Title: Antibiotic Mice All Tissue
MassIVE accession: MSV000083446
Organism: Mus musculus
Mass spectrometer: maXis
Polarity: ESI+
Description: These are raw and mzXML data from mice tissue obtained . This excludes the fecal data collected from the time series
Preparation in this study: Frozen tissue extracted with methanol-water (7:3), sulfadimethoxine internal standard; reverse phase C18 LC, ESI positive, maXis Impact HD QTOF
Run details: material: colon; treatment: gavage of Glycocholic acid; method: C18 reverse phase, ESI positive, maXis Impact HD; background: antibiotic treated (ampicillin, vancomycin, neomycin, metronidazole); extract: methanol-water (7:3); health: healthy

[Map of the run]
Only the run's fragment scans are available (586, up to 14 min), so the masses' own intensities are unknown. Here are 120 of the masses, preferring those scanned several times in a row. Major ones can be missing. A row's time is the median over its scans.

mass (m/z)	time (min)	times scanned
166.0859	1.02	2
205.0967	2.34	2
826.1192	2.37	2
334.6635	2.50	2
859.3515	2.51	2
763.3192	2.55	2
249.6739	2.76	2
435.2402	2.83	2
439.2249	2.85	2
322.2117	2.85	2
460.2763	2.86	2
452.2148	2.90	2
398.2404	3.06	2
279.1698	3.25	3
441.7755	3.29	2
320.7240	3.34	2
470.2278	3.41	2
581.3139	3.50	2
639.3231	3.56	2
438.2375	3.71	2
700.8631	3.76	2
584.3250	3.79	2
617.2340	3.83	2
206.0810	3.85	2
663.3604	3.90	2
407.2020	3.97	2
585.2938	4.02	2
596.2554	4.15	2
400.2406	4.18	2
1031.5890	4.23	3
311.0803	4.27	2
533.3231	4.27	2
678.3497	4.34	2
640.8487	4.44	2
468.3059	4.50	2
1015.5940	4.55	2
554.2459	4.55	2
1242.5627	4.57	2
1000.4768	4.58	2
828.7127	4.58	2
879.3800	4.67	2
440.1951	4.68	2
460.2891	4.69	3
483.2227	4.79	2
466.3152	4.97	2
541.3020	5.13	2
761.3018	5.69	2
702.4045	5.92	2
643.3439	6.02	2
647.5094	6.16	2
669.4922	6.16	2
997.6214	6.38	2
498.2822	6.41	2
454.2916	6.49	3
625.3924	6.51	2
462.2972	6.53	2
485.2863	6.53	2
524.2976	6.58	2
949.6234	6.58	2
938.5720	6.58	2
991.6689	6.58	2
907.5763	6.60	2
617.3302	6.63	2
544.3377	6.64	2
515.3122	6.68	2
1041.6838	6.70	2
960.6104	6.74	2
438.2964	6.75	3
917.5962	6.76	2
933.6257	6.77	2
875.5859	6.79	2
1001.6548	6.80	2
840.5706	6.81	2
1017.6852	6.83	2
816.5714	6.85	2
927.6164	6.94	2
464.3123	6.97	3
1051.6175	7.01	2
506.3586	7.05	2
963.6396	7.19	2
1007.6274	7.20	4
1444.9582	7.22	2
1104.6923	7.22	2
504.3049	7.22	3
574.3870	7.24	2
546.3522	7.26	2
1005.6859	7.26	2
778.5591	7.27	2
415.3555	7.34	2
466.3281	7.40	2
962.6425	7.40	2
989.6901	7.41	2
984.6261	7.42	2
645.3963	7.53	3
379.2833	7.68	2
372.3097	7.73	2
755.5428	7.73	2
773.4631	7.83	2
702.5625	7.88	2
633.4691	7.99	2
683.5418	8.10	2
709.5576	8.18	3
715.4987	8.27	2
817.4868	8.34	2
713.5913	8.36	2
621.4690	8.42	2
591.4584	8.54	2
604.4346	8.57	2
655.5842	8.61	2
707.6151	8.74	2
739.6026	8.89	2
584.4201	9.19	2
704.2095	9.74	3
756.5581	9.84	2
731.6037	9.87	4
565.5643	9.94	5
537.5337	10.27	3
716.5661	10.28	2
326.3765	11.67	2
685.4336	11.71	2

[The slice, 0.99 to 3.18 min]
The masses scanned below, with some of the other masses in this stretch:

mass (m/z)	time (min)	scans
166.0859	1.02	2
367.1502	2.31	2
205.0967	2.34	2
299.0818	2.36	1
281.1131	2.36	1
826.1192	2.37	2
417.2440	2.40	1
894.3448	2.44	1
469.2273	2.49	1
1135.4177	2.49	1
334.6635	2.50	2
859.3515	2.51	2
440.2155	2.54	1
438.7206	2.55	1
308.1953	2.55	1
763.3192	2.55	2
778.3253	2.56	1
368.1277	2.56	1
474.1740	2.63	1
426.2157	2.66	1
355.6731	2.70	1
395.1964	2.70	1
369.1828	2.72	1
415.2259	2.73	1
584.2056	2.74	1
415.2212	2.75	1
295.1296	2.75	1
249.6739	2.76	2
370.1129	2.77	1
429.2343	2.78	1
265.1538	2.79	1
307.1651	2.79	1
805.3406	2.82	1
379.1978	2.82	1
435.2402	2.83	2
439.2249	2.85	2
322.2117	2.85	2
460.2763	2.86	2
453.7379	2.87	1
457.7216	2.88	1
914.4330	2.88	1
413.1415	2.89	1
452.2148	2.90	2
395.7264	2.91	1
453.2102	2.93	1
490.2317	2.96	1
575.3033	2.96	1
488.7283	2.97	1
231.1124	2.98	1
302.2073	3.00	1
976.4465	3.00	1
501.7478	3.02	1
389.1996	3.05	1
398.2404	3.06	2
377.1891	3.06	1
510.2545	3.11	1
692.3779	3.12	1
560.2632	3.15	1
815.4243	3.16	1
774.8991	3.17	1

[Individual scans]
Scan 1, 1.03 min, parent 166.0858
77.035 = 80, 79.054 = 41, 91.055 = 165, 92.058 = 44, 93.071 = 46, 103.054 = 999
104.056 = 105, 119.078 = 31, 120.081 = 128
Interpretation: [M+H]+ of C9H11NO2; a weak lead is Phenylalanine, NC(Cc1ccccc1)C(=O)O or something close to it. A better scan would help confirm this.
Peaks: 79.054 C6H7+ (loss of C3H5NO2) | 103.054 C8H7+ (loss of CH5NO2) | 120.081 C8H10N+ (loss of CH2O2)
Possible structures for C9H11NO2 [M+H]+ (probability): Phenylalanine, NC(Cc1ccccc1)C(=O)O (29%) | none of these (71%)

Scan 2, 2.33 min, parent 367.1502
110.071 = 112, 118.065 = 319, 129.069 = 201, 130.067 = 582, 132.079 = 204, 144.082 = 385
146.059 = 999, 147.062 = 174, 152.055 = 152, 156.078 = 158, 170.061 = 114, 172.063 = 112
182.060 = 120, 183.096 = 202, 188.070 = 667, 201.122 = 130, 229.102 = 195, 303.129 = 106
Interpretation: Likely 1-beta-D-Glucopyranosyl-L-tryptophan, NC(Cc1cn(C2OC(CO)C(O)C(O)C2O)c2ccccc12)C(=O)O or a close isomer (C17H22N2O7, [M+H]+). Likely class: Nucleoside and nucleotide analogues.
Peaks: 118.065 C8H8N+ | 129.069 C10H9+ | 132.079 C9H10N+ | 146.059 C9H8NO+ | 152.055 C4H10NO5+ | 172.063 C10H8N2O+• | 182.060 C12H8NO+ | 188.070 C11H10NO2+ | 201.122 C9H17N2O3+ | 229.102 C6H17N2O7+
Possible structures for C17H22N2O7 [M+H]+ (probability): 1-beta-D-Glucopyranosyl-L-tryptophan, NC(Cc1cn(C2OC(CO)C(O)C(O)C2O)c2ccccc12)C(=O)O (33%) | Tryptophan 2-C-mannoside, NC(Cc1c(C2OC(CO)C(O)C(O)C2O)[nH]c2ccccc12)C(=O)O (25%) | NC(Cc1c[nH]c2ccccc12)C(=O)OC1C(O)OC(CO)C(O)C1O (5%) | O=C(O)C(Cc1c[nH]c2ccccc12)NC1OC(CO)C(O)C(O)C1O (3%) | none of these (34%)

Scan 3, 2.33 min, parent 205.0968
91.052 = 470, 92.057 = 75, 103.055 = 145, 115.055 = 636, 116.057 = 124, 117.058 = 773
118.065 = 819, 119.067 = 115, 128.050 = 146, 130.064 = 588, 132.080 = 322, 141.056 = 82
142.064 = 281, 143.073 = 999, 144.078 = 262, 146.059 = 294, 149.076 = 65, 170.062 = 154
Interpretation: Ion formula C11H13N2O2+; adduct and structure open. Likely class: Indoles and derivatives. A better scan would help confirm this.
Peaks: 103.055 C8H7+ | 118.065 C8H8N+ (loss of C3H5NO2) | 130.064 C9H8N+ (loss of C2H5NO2) | 132.080 C9H10N+ (loss of C2H3NO2) | 143.073 C10H9N+• | 146.059 C9H8NO+ (loss of C2H5NO)

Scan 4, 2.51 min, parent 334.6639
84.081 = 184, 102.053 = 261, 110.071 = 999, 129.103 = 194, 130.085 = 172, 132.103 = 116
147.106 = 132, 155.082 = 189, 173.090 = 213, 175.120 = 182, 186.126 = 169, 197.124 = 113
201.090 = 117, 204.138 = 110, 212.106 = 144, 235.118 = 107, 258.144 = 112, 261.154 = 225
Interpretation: Fragments with one fitting formula: 110.071 C5H8N3+, 84.081 C5H10N+. Possible markers: 110.071 (histidine immonium), 84.081 (lysine or pipecolate immonium).

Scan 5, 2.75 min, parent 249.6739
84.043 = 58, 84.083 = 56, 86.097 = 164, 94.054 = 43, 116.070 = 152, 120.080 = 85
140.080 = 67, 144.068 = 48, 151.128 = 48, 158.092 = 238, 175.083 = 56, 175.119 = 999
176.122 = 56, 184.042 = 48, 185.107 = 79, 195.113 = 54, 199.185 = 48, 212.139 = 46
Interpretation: No annotation.

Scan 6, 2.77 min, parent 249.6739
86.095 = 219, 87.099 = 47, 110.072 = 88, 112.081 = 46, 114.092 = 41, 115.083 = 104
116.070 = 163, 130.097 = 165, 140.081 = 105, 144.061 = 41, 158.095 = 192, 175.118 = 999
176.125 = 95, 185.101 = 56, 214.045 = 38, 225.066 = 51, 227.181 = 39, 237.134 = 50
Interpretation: Unknown.

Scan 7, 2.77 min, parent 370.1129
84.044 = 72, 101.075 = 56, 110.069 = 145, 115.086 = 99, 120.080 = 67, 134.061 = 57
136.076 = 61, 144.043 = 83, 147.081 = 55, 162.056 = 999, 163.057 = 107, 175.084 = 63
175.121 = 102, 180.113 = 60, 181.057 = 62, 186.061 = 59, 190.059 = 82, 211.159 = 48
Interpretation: Fragments with one fitting formula: 136.076 C8H10NO+, 120.080 C8H10N+, 115.086 C5H11N2O+, 84.044 C4H6NO+.

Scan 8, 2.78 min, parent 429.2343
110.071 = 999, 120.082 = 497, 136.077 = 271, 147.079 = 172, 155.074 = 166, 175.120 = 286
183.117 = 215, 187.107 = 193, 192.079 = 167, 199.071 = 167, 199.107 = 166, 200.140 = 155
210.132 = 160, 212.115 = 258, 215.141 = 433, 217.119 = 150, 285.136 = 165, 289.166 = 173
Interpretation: Tentative composition C19H33N4O7+. A better scan would help confirm this.
Peaks: 110.071 C5H8N3+ | 147.079 C8H9N3+• | 183.117 C14H15+ | 187.107 C8H15N2O3+ | 192.079 C14H10N+ | 199.071 C8H11N2O4+ | 199.107 C9H15N2O3+ | 212.115 C10H16N2O3+• | 215.141 C13H17N3+• | 285.136 C17H19NO3+• | 289.166 C17H23NO3+•

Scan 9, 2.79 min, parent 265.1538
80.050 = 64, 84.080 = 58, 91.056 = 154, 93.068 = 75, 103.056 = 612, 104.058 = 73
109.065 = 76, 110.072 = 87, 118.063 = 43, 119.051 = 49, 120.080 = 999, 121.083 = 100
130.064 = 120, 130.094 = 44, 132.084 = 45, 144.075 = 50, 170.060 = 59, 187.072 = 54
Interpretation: Ion C14H21N2O3+, likely [M+H]+ of C14H20N2O3; structure open. A better scan would help confirm this.
Peaks: 84.080 C5H10N+ | 109.065 C7H9O+ | 120.080 C8H10N+ | 130.064 C9H8N+ | 170.060 C11H8NO+

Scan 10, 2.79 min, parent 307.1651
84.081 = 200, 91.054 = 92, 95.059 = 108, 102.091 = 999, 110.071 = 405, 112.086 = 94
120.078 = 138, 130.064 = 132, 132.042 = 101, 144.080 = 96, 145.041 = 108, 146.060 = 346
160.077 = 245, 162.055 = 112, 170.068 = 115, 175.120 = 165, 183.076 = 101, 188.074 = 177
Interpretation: Tentative composition C16H23N2O4+. This spectrum alone may not be enough to confirm it.
Peaks: 84.081 C5H10N+ | 91.054 C7H7+ | 102.091 C5H12NO+ | 130.064 C9H8N+ | 144.080 C10H10N+ | 146.060 C9H8NO+ | 162.055 C9H8NO2+ | 170.068 C7H10N2O3+• | 183.076 C8H11N2O3+

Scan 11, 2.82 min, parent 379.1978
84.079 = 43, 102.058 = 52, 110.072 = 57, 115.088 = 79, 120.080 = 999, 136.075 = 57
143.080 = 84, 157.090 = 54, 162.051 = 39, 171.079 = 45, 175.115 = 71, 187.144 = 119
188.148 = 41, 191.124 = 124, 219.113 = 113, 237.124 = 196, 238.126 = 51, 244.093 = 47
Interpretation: Fragments with one fitting formula: 143.080 C6H11N2O2+, 136.075 C8H10NO+, 120.080 C8H10N+. Possible markers: 120.080 (phenylalanine immonium).

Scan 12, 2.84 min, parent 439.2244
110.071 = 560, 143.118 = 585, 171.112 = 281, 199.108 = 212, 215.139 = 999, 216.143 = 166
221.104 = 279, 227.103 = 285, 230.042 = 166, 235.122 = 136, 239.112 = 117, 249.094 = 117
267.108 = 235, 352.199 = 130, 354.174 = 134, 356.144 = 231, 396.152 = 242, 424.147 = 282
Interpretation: Fragments with one fitting formula: 143.118 C7H15N2O+, 110.071 C5H8N3+. Possible markers: 110.071 (histidine immonium).

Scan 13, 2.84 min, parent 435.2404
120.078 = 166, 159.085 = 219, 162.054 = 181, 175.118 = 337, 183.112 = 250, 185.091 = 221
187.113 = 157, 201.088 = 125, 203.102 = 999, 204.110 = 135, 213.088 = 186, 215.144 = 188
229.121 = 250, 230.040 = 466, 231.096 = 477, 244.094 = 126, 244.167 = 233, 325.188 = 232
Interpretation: No confident match or formula.

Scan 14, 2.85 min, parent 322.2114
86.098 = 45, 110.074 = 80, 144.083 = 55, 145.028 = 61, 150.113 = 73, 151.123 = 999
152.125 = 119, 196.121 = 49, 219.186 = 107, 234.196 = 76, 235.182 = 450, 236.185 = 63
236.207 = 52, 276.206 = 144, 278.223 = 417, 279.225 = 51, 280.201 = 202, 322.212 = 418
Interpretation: Ion C17H28N3O3+, likely [M+H]+ of C17H27N3O3; structure open. A better scan would help confirm this.
Peaks: 145.028 C9H5O2+ | 151.123 C9H15N2+ | 234.196 C14H24N3+ (loss of C3H4O3) | 276.206 C16H26N3O+ (loss of CH2O2) | 278.223 C16H28N3O+ (loss of CO2) | 280.201 C15H26N3O2+ (loss of C2H2O) | 322.212 C17H28N3O3+ (precursor)

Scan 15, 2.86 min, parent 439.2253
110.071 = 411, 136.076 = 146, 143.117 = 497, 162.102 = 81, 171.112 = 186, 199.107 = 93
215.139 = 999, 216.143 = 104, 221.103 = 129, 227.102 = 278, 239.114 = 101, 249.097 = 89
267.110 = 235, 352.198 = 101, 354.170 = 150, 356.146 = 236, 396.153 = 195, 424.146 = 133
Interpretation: Fragments with one fitting formula: 162.102 C9H12N3+, 136.076 C8H10NO+.

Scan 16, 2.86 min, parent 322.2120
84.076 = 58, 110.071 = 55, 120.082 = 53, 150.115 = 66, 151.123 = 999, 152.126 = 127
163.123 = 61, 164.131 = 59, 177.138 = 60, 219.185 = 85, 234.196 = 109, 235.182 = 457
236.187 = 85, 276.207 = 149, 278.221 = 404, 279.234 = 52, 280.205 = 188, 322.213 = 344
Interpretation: Ion C17H28N3O3+, likely [M+H]+ of C17H27N3O3; structure open. A better scan would help confirm this.
Peaks: 110.071 C5H8N3+ | 151.123 C9H15N2+ | 163.123 C10H15N2+ | 177.138 C11H17N2+ | 219.185 C14H23N2+ | 234.196 C14H24N3+ (loss of C3H4O3) | 276.207 C16H26N3O+ (loss of CH2O2) | 278.221 C16H28N3O+ (loss of CO2) | 322.213 C17H28N3O3+ (precursor)

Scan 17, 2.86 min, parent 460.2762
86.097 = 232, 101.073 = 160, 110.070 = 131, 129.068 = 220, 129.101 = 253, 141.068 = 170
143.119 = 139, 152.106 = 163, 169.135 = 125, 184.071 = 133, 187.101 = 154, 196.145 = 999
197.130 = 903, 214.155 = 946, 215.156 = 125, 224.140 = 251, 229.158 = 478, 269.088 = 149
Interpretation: Ion C20H38N5O7+, likely [M+H]+ of C20H37N5O7; structure open. A better scan would help confirm this.
Peaks: 86.097 C5H12N+ | 110.070 C5H8N3+ | 129.101 C6H13N2O+ | 152.106 C9H14NO+ | 184.071 C7H10N3O3+ | 196.145 C10H18N3O+ | 214.155 C10H20N3O2+ | 224.140 C13H20O3+• | 229.158 C16H21O+ | 269.088 C12H15NO6+•

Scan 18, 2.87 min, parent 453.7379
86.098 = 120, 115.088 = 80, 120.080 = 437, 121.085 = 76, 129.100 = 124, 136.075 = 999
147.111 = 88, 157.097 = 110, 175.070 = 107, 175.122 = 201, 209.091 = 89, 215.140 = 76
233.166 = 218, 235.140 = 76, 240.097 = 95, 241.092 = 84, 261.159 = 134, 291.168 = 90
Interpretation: Fragments with one fitting formula: 136.075 C8H10NO+, 120.080 C8H10N+. Possible markers: 136.075 (tyrosine immonium), 120.080 (phenylalanine immonium).

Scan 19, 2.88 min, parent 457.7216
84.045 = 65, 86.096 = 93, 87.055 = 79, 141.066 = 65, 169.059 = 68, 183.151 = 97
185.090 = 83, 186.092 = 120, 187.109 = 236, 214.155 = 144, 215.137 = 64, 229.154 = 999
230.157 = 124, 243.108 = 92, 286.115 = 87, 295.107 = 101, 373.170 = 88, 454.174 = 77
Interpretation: Fragments with one fitting formula: 87.055 C3H7N2O+, 86.096 C5H12N+.

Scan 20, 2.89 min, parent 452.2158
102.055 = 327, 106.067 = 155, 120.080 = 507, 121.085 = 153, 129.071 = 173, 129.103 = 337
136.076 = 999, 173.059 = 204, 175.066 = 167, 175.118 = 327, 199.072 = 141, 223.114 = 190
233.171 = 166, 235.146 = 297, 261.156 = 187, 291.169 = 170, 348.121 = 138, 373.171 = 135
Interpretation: Fragments with one fitting formula: 136.076 C8H10NO+, 120.080 C8H10N+, 102.055 C4H8NO2+. Possible markers: 136.076 (tyrosine immonium), 120.080 (phenylalanine immonium).

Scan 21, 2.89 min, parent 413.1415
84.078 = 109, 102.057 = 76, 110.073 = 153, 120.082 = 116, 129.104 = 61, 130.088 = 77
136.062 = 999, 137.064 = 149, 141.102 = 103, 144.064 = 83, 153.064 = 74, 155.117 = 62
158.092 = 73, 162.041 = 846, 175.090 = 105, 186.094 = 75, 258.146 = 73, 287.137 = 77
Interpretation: Tentatively N6-Threonylcarbamoyladenosine, CC(O)C(NC(=O)Nc1ncnc2c1ncn2C1OC(CO)C(O)C1O)C(=O)O (C15H20N6O8, [M+H]+). Likely class: Purine nucleosides.
Peaks: 136.062 C5H6N5+ | 141.102 C7H13N2O+ | 153.064 C7H9N2O2+ | 155.117 C8H15N2O+ | 158.092 C6H12N3O2+ | 162.041 C6H4N5O+
Possible structures for C15H20N6O8 [M+H]+ (probability): N6-Threonylcarbamoyladenosine, CC(O)C(NC(=O)Nc1ncnc2c1ncn2C1OC(CO)C(O)C1O)C(=O)O (53%) | none of these (47%)

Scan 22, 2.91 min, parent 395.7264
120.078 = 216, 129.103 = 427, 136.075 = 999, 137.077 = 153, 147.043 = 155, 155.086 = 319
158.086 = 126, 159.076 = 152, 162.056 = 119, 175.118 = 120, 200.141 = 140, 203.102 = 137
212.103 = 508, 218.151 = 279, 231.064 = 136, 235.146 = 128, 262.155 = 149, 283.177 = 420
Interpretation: Fragments with one fitting formula: 155.086 C12H11+, 136.075 C8H10NO+. Possible markers: 136.075 (tyrosine immonium).

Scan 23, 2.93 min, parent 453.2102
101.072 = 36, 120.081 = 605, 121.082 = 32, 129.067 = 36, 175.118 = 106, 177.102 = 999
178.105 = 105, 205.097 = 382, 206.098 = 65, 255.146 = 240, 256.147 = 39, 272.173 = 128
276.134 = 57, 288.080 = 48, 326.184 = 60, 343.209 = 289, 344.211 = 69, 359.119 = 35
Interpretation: Tentative composition C24H29N4O5+. A better scan would help confirm this.
Peaks: 120.081 C8H10N+ | 175.118 C6H15N4O2+ | 177.102 C10H13N2O+ | 205.097 C11H13N2O2+ | 255.146 C13H21NO4+• | 276.134 C14H18N3O3+ | 326.184 C19H24N3O2+

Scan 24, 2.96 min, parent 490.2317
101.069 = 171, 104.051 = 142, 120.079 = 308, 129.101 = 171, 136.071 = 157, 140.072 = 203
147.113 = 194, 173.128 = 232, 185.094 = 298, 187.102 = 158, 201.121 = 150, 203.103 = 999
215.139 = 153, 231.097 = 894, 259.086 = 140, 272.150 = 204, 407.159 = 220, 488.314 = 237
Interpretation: Fragments with one fitting formula: 173.128 C8H17N2O2+.

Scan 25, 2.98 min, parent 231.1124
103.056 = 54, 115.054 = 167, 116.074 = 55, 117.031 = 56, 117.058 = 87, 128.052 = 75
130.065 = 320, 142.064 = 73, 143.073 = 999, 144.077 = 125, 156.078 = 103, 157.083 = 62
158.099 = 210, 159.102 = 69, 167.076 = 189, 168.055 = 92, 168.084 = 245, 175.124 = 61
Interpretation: [M+H]+ of C13H14N2O2; a weak lead is Tetrahydroharman-3-carboxylic acid, CC1NC(C(=O)O)Cc2c1[nH]c1ccccc21 or something close to it. Likely class: Harmala alkaloids. A better scan would help confirm this.
Peaks: 115.054 C9H7+ | 130.065 C9H8N+ | 142.064 C10H8N+ (loss of C3H7NO2) | 143.073 C10H9N+•
Possible structures for C13H14N2O2 [M+H]+ (probability): Tetrahydroharman-3-carboxylic acid, CC1NC(C(=O)O)Cc2c1[nH]c1ccccc21 (44%) | CC1NCC(C(=O)O)c2c1[nH]c1ccccc21 (5%) | CC1NC(=O)C(O)Cc2c1[nH]c1ccccc21 (4%) | CC1c2c([nH]c3ccccc23)CNC1C(=O)O (3%) | none of these (44%)

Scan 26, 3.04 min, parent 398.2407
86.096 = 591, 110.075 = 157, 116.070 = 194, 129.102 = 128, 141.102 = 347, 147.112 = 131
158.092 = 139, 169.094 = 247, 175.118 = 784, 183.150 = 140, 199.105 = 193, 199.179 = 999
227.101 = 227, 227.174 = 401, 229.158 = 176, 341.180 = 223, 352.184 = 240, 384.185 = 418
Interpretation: Fragments with one fitting formula: 158.092 C6H12N3O2+, 147.112 C6H15N2O2+, 141.102 C7H13N2O+, 129.102 C6H13N2O+, 116.070 C5H10NO2+, 86.096 C5H12N+. Possible markers: 86.096 (leucine or isoleucine immonium).

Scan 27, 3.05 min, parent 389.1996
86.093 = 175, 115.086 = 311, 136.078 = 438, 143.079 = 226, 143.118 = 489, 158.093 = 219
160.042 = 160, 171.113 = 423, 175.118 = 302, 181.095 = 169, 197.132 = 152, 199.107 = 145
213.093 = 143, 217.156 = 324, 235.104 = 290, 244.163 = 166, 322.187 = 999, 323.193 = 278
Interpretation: Fragments with one fitting formula: 143.118 C7H15N2O+, 115.086 C5H11N2O+.

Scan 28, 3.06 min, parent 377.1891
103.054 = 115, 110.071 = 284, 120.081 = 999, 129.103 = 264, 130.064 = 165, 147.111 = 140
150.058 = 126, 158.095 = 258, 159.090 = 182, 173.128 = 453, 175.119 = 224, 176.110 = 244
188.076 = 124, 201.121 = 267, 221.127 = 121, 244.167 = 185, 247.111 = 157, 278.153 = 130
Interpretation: Fragments with one fitting formula: 159.090 C10H11N2+, 130.064 C9H8N+, 110.071 C5H8N3+, 103.054 C8H7+. Possible markers: 159.090 (tryptophan immonium), 130.064 (indole methylene), 110.071 (histidine immonium).

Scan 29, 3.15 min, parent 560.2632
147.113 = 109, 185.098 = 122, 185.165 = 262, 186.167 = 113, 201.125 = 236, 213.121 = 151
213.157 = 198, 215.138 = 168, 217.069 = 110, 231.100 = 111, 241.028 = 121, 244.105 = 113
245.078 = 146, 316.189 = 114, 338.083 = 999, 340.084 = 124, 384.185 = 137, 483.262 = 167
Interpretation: No annotation.

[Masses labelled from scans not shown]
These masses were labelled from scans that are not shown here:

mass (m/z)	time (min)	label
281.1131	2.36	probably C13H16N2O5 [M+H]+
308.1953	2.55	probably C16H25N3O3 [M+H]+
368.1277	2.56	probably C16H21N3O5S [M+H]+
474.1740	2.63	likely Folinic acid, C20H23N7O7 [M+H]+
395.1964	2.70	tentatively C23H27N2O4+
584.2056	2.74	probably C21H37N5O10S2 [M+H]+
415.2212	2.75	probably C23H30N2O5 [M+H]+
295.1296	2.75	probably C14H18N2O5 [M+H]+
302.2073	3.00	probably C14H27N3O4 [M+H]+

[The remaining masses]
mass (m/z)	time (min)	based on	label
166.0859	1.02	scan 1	tentatively Phenylalanine or an isomer, C9H11NO2 [M+H]+
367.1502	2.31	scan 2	likely 1-beta-D-Glucopyranosyl-L-tryptophan or an isomer, C17H22N2O7 [M+H]+
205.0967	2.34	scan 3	probably C11H13N2O2+
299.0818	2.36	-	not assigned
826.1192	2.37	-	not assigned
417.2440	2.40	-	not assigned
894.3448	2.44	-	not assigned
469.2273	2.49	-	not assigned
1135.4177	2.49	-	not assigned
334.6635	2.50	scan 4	not assigned
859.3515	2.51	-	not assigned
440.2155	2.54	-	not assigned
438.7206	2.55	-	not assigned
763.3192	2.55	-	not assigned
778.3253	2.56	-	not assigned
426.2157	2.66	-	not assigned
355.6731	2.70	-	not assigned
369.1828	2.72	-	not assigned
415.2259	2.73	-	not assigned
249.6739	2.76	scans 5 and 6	not assigned
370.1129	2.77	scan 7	not assigned
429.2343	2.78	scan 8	tentatively C19H33N4O7+
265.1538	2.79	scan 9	probably C14H20N2O3 [M+H]+
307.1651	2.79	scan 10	tentatively C16H23N2O4+
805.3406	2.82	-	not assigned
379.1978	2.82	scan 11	not assigned
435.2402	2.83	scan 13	not assigned
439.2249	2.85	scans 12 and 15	not assigned
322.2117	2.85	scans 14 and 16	probably C17H27N3O3 [M+H]+
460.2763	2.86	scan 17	probably C20H37N5O7 [M+H]+
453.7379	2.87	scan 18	not assigned
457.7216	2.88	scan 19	not assigned
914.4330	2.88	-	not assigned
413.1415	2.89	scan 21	tentatively N6-Threonylcarbamoyladenosine, C15H20N6O8 [M+H]+
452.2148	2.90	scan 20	not assigned
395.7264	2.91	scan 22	not assigned
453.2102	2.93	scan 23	tentatively C24H29N4O5+
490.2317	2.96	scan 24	not assigned
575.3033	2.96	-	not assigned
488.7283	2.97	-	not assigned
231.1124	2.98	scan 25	tentatively Tetrahydroharman-3-carboxylic acid or an isomer, C13H14N2O2 [M+H]+
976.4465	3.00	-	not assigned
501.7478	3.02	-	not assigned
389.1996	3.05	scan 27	not assigned
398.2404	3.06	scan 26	not assigned
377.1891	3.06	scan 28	not assigned
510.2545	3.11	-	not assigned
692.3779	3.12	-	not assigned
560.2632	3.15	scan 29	not assigned
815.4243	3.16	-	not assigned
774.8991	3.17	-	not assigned